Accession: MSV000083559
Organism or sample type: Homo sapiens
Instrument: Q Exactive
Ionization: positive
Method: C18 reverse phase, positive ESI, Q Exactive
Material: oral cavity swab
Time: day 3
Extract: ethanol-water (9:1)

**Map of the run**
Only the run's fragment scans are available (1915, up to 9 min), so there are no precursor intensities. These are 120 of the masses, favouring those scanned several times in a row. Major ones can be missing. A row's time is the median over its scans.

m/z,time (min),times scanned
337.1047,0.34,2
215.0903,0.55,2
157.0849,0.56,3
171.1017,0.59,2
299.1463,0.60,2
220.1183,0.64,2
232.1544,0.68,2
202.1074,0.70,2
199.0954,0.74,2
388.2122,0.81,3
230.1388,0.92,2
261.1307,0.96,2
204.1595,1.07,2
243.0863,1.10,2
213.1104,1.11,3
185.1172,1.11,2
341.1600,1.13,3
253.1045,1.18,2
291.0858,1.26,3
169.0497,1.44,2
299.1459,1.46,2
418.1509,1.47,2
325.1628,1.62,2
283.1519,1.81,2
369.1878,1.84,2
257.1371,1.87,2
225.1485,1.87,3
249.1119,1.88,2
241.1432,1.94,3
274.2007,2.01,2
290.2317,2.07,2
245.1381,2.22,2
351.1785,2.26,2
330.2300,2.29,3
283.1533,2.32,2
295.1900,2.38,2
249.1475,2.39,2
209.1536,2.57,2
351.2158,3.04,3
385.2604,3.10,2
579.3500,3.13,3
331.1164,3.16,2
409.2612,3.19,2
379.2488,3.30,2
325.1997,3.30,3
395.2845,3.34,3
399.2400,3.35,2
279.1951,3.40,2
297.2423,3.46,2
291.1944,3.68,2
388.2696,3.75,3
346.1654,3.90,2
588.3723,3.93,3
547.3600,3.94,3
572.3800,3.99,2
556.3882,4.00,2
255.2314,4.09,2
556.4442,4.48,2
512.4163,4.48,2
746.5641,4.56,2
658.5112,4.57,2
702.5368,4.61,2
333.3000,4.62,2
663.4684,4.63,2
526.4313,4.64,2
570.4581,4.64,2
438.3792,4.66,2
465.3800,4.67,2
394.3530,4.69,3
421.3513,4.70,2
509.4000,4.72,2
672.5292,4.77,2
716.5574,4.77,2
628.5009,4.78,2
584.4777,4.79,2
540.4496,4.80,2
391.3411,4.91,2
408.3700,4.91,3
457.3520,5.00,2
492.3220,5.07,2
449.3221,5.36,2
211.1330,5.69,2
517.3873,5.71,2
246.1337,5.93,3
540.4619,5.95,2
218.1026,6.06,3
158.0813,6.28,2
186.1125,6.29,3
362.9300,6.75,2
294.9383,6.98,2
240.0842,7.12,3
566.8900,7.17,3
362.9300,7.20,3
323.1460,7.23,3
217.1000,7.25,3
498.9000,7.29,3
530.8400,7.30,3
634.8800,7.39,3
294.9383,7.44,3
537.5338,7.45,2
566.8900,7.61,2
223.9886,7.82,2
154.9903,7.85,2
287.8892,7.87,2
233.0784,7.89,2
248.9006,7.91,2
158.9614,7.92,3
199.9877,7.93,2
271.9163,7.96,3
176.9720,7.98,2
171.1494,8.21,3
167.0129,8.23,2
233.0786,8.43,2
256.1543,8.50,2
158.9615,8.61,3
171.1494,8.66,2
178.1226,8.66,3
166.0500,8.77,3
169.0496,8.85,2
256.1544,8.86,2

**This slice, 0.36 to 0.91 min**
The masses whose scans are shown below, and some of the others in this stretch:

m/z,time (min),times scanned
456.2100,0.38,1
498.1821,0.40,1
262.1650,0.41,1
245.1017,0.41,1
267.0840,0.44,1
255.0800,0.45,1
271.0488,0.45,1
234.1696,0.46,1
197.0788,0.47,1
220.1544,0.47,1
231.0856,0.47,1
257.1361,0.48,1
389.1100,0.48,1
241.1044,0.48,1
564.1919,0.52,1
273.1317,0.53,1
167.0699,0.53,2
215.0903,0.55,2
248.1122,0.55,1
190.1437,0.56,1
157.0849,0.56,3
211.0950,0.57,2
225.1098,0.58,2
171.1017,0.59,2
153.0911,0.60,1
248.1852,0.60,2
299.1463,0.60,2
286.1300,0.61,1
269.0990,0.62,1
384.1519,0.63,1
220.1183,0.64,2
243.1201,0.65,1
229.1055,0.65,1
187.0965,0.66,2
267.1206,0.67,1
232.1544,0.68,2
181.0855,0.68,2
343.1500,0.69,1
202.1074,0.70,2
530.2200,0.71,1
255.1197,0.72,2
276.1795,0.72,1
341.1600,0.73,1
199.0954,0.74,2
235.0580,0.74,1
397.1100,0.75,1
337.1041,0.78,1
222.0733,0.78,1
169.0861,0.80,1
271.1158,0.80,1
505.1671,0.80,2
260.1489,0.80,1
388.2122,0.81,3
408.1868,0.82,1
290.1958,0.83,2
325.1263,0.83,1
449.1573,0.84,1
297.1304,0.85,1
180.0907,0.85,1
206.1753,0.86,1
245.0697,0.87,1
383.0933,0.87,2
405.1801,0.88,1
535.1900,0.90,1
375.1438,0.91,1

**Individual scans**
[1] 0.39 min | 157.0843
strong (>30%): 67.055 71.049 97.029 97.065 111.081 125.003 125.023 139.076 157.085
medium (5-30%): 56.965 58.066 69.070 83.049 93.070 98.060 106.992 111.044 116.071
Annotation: Small ions: 116.071 C5H10NO2+, 111.081 C7H11O+, 111.044 C6H7O2+, 98.060 C5H8NO+, 97.065 C6H9O+, 97.029 C5H5O2+, 93.070 C7H9+, 83.049 C5H7O+, 71.049 C4H7O+, 69.070 C5H9+, 67.055 C5H7+. No confident formula. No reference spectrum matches.

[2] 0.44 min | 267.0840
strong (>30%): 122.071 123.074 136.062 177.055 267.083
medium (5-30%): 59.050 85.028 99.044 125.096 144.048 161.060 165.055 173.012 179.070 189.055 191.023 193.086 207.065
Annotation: Small ions: 122.071 C6H8N3+, 99.044 C5H7O2+, 85.028 C4H5O2+, 59.050 C3H7O+. No confident formula. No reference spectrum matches.

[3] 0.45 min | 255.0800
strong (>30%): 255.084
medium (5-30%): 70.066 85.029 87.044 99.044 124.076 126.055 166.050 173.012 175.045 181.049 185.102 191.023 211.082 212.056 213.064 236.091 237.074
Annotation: Small ions: 126.055 C6H8NO2+, 124.076 C7H10NO+, 87.044 C4H7O2+, 85.029 C4H5O2+, 70.066 C4H8N+. Possible markers: 70.066 (proline immonium). No confident formula. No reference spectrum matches.

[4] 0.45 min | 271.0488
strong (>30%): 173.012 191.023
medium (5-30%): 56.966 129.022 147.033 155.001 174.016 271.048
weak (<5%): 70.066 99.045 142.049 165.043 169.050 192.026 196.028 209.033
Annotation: Likely metal adduct ion.

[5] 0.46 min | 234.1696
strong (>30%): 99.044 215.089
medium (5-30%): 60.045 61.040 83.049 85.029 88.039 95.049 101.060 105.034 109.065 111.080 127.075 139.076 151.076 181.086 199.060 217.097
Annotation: Best ion formula, uncertain: C11H24NO4+. This scan alone may not settle the call.
Assigned peaks: 139.076 = C8H11O2+ | 127.075 = C7H11O2+ | 111.080 = C7H11O+ | 109.065 = C7H9O+ | 105.034 = C7H5O+ | 101.060 = C5H9O2+ | 99.044 = C5H7O2+ | 95.049 = C6H7O+ | 88.039 = C3H6NO2+ | 85.029 = C4H5O2+ | 83.049 = C5H7O+ | 60.045 = C2H6NO+

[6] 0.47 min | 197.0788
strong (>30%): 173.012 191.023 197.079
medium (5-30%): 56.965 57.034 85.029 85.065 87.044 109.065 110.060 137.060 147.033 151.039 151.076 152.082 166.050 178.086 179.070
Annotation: Best ion formula, uncertain: C8H14NaO4+. This scan alone may not settle the call.

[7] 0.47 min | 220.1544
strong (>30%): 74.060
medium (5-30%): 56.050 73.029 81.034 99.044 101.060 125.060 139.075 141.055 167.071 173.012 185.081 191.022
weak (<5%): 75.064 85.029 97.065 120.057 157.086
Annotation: Best ion formula, uncertain: C10H22NO4+.
Assigned peaks: 157.086 = C8H13O3+ | 139.075 = C8H11O2+ | 125.060 = C7H9O2+ | 101.060 = C5H9O2+ | 99.044 = C5H7O2+ | 97.065 = C6H9O+ | 85.029 = C4H5O2+ | 81.034 = C5H5O+ | 74.060 = C3H8NO+ | 73.029 = C3H5O2+ | 56.050 = C3H6N+

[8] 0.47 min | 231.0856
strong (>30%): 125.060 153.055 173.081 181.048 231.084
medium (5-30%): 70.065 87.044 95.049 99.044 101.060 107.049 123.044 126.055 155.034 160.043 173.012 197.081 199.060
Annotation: Neutral losses: CH4O to 199.060, C5H8O4 to 99.044. Small ions: 153.055 C8H9O3+, 126.055 C6H8NO2+, 125.060 C7H9O2+, 123.044 C7H7O2+, 99.044 C5H7O2+, 95.049 C6H7O+, 87.044 C4H7O2+, 70.065 C4H8N+. Possible markers: 70.065 (proline immonium). No confident formula. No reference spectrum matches.

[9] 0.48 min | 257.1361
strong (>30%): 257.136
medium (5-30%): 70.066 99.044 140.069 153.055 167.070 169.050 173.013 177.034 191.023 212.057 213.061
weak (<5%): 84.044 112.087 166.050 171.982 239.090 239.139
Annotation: Small ions: 112.087 C5H10N3+, 84.044 C4H6NO+, 70.066 C4H8N+. Possible markers: 84.044 (glutamate or glutamine fragment), 70.066 (proline immonium). No confident formula. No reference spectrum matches.

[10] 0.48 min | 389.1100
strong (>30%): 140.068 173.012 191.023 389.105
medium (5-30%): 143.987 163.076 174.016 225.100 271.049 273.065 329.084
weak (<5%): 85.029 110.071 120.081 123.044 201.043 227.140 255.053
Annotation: Small ions: 123.044 C7H7O2+, 120.081 C8H10N+, 110.071 C5H8N3+, 85.029 C4H5O2+. No confident formula. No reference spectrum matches.

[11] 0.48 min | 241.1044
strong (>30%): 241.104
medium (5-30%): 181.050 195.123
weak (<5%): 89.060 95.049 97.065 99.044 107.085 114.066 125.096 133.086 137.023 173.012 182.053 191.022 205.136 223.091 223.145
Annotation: Best ion formula, uncertain: C10H18NaO5+. This ion alone may not settle the call.

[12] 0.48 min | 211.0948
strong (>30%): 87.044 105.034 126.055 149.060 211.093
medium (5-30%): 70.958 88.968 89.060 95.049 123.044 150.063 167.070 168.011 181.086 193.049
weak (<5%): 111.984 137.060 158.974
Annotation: C11H15O4+; most likely C11H14O4 as [M+H]+. No structure assigned.
Assigned peaks: 181.086 = C10H13O3+ | 167.070 = C9H11O3+ | 149.060 = C9H9O2+ | 137.060 = C8H9O2+ | 123.044 = C7H7O2+ | 105.034 = C7H5O+ | 95.049 = C6H7O+ | 89.060 = C4H9O2+ | 87.044 = C4H7O2+
Candidates for C11H14O4 [M+H]+, with the chance of each: 2-(2-Hydroxyethoxy)ethyl benzoate, O=C(OCCOCCO)c1ccccc1 0.48 | other 0.52

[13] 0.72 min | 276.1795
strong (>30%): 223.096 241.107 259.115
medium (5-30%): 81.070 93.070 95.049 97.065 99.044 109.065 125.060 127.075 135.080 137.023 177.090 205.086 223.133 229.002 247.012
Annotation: Best ion formula, uncertain: C13H26NO5+. This ion alone may not settle the call. Some main peaks are unassigned, so the spectrum may be mixed.

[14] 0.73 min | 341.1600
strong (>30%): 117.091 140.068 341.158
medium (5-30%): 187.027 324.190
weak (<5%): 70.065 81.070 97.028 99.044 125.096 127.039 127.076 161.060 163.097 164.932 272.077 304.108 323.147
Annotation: Small ions: 127.076 C7H11O2+, 127.039 C6H7O3+, 81.070 C6H9+, 70.065 C4H8N+. No confident formula. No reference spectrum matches.

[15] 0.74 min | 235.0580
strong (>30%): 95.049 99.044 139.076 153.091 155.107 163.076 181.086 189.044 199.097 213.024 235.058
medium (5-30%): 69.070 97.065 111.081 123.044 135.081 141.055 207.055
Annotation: Best ion formula, uncertain: C10H12NaO5+. This ion alone may not settle the call.

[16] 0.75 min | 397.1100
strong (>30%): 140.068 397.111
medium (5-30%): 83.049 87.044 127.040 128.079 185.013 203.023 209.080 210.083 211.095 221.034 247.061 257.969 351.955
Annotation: The ion is C16H22NaO10+. This scan alone may not settle the call.

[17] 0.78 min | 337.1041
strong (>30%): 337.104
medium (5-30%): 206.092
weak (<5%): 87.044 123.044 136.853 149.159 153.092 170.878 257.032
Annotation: Best ion formula, uncertain: C18H18NaO5+. This scan alone may not settle the call.

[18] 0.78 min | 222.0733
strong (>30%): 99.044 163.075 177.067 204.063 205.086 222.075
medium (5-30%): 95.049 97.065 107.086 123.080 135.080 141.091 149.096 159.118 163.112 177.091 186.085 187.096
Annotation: C9H13NNaO4+; most likely C9H13NO4 as [M+Na]+. No structure assigned. This scan alone may not settle the call.
Assigned peaks: 222.075 = C9H13NNaO4+ precursor | 204.063 = C9H11NNaO3+ | 141.091 = C8H13O2+ | 107.086 = C8H11+ | 99.044 = C5H7O2+ | 97.065 = C6H9O+ | 95.049 = C6H7O+

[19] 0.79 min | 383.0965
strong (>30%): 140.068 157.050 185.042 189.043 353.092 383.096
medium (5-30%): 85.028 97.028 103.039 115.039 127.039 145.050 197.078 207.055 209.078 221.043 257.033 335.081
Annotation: C15H20NaO10+; most likely C15H20O10 as [M+Na]+. No structure assigned.
Assigned peaks: 383.096 = C15H20NaO10+ precursor | 221.043 = C9H10NaO5+ | 209.078 = C9H14NaO4+ | 197.078 = C8H14NaO4+ | 185.042 = C6H10NaO5+ | 157.050 = C7H9O4+ | 145.050 = C6H9O4+ | 127.039 = C6H7O3+ | 115.039 = C5H7O3+ | 103.039 = C4H7O3+ | 97.028 = C5H5O2+ | 85.028 = C4H5O2+

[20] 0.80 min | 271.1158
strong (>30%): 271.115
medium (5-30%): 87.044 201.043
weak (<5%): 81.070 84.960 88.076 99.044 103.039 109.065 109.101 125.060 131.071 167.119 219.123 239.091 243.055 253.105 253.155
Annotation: C11H20NaO6+; most likely C11H20O6 as [M+Na]+. No structure assigned. This scan alone may not settle the call.
Assigned peaks: 271.115 = C11H20NaO6+ precursor | 253.105 = C11H18NaO5+ | 219.123 = C10H19O5+ | 131.071 = C6H11O3+ | 125.060 = C7H9O2+ | 109.101 = C8H13+ | 109.065 = C7H9O+ | 103.039 = C4H7O3+ | 99.044 = C5H7O2+ | 87.044 = C4H7O2+ | 81.070 = C6H9+

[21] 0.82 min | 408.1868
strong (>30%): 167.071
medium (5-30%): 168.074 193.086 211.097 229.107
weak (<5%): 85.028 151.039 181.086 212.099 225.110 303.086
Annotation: [M+NH4]+ of C17H26O10; a weak lead is COc1cc(CC(O)CO)cc(OC)c1OC1OC(CO)C(O)C(O)C1O or something close to it.
Assigned peaks: 229.107 = C11H17O5+ | 211.097 = C11H15O4+ | 193.086 = C11H13O3+ | 167.071 = C9H11O3+

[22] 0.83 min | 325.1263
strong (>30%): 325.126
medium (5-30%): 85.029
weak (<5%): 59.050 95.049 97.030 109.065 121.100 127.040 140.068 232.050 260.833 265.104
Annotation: Best ion formula, uncertain: C14H22NaO7+. This scan alone may not settle the call.
Assigned peaks: 325.126 = C14H22NaO7+ precursor | 265.104 = C12H18NaO5+ | 127.040 = C6H7O3+ | 109.065 = C7H9O+ | 95.049 = C6H7O+ | 85.029 = C4H5O2+ | 59.050 = C3H7O+

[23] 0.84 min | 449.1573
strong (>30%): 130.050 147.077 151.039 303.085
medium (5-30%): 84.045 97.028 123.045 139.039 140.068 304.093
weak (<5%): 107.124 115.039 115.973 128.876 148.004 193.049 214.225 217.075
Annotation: C21H25N2O9+; most likely C21H24N2O9 as [M+H]+. No structure assigned.
Assigned peaks: 303.085 = C16H15O6+ | 193.049 = C10H9O4+ | 151.039 = C8H7O3+ | 147.077 = C5H11N2O3+ | 139.039 = C7H7O3+ | 130.050 = C5H8NO3+ | 123.045 = C7H7O2+ | 97.028 = C5H5O2+ | 84.045 = C4H6NO+
Candidates for C21H24N2O9 [M+H]+, with the chance of each: NC(=O)CCC(NCc1c(O)cc(O)c2c1OC(c1ccc(O)c(O)c1)C(O)C2)C(=O)O (in silico) 0.15 | other 0.85

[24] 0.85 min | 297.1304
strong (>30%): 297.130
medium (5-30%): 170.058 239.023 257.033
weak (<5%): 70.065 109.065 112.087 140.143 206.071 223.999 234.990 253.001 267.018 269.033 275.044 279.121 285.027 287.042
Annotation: Small ions: 112.087 C5H10N3+, 109.065 C7H9O+, 70.065 C4H8N+. Possible markers: 70.065 (proline immonium). No confident formula. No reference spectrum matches.

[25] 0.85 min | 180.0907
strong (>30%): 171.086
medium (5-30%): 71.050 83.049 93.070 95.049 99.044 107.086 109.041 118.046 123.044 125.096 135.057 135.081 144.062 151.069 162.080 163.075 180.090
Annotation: Neutral losses: H2O to 162.080. Small ions: 107.086 C8H11+, 71.050 C4H7O+. No confident formula. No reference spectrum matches.

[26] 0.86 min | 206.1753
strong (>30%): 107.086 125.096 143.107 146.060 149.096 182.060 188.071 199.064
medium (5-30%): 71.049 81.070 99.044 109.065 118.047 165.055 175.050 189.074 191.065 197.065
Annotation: C10H24NO3+; most likely C10H20O3 as [M+NH4]+. No structure assigned. Some main peaks are unassigned, so the spectrum may be mixed.

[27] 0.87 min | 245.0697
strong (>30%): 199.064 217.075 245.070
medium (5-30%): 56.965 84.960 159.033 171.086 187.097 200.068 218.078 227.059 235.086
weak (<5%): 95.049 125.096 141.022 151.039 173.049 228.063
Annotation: Likely metal adduct ion.

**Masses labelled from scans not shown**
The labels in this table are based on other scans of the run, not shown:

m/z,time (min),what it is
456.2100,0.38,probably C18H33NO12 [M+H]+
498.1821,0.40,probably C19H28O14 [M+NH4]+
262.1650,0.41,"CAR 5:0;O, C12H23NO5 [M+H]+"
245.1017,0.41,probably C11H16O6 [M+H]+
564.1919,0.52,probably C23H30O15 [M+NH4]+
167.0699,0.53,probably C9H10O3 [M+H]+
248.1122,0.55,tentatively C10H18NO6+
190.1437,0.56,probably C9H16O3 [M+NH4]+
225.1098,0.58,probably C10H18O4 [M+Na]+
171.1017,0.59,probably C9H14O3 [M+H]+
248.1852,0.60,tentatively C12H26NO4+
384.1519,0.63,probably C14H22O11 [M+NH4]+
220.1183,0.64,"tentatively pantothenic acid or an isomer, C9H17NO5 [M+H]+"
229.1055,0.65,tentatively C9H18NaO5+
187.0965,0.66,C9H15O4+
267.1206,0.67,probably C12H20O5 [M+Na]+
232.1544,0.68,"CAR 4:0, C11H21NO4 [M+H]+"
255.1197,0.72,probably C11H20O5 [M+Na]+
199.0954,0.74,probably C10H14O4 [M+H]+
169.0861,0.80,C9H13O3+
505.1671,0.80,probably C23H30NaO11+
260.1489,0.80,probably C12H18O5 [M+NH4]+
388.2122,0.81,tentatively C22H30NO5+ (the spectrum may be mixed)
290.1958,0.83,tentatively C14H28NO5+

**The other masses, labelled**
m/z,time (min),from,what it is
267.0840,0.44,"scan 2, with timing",probably [M+Na]+ of the molecule that gives 245.1017 (C11H16O6)
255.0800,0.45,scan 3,unlabelled
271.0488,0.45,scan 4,probably a metal adduct ion
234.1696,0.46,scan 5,tentatively C11H24NO4+
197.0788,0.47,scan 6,tentatively C8H14NaO4+
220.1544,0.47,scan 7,tentatively C10H22NO4+
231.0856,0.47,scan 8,unlabelled
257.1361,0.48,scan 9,unlabelled
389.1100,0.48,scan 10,unlabelled
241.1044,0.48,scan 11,tentatively C10H18NaO5+
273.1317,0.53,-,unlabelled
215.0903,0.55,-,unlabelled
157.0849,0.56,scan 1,unlabelled
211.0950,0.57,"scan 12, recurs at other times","probably C11H14O4 [M+H]+ (perhaps background, or a peak's tail)"
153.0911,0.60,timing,probably [M+H-H2O]+ of the molecule that gives 171.1017 (C9H14O3)
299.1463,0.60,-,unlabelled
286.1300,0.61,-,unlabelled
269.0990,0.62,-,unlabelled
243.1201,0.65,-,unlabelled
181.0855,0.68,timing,probably [M+H-H2O]+ of the molecule that gives 199.0954 (C10H14O4)
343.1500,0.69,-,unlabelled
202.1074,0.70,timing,probably [M+H-H2O]+ of the molecule that gives 220.1183 (tentatively pantothenic acid or an isomer)
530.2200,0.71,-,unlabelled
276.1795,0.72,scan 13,tentatively C13H26NO5+ (the spectrum may be mixed)
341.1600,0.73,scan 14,unlabelled
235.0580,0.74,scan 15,tentatively C10H12NaO5+
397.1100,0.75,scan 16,probably C16H22NaO10+
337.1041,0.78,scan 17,tentatively C18H18NaO5+
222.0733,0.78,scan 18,probably C9H13NO4 [M+Na]+
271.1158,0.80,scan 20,probably C11H20O6 [M+Na]+
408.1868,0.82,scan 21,"tentatively COc1cc(CC(O)CO)cc(OC)c1OC1OC(CO)C(O)C(O)C1O or an isomer, C17H26O10 [M+NH4]+"
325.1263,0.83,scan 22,tentatively C14H22NaO7+
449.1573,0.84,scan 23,probably C21H24N2O9 [M+H]+
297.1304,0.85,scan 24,unlabelled
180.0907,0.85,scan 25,unlabelled
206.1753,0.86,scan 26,probably C10H20O3 [M+NH4]+ (the spectrum may be mixed)
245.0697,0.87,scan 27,probably a metal adduct ion
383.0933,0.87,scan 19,probably C15H20O10 [M+Na]+
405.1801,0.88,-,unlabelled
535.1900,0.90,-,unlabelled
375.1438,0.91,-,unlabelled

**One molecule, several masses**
- At 0.41 min, 2 masses probably come from one molecule, C11H16O6: 245.1017 [M+H]+ and 267.0840 [M+Na]+.
- At 0.59 min, 2 masses probably come from one molecule, C9H14O3: 171.1017 [M+H]+ and 153.0911 [M+H-H2O]+.
- At 0.64 min, 2 masses probably come from one molecule, tentatively pantothenic acid or an isomer (C9H17NO5): 220.1183 [M+H]+ and 202.1074 [M+H-H2O]+.
- At 0.74 min, 2 masses probably come from one molecule, C10H14O4: 199.0954 [M+H]+ and 181.0855 [M+H-H2O]+.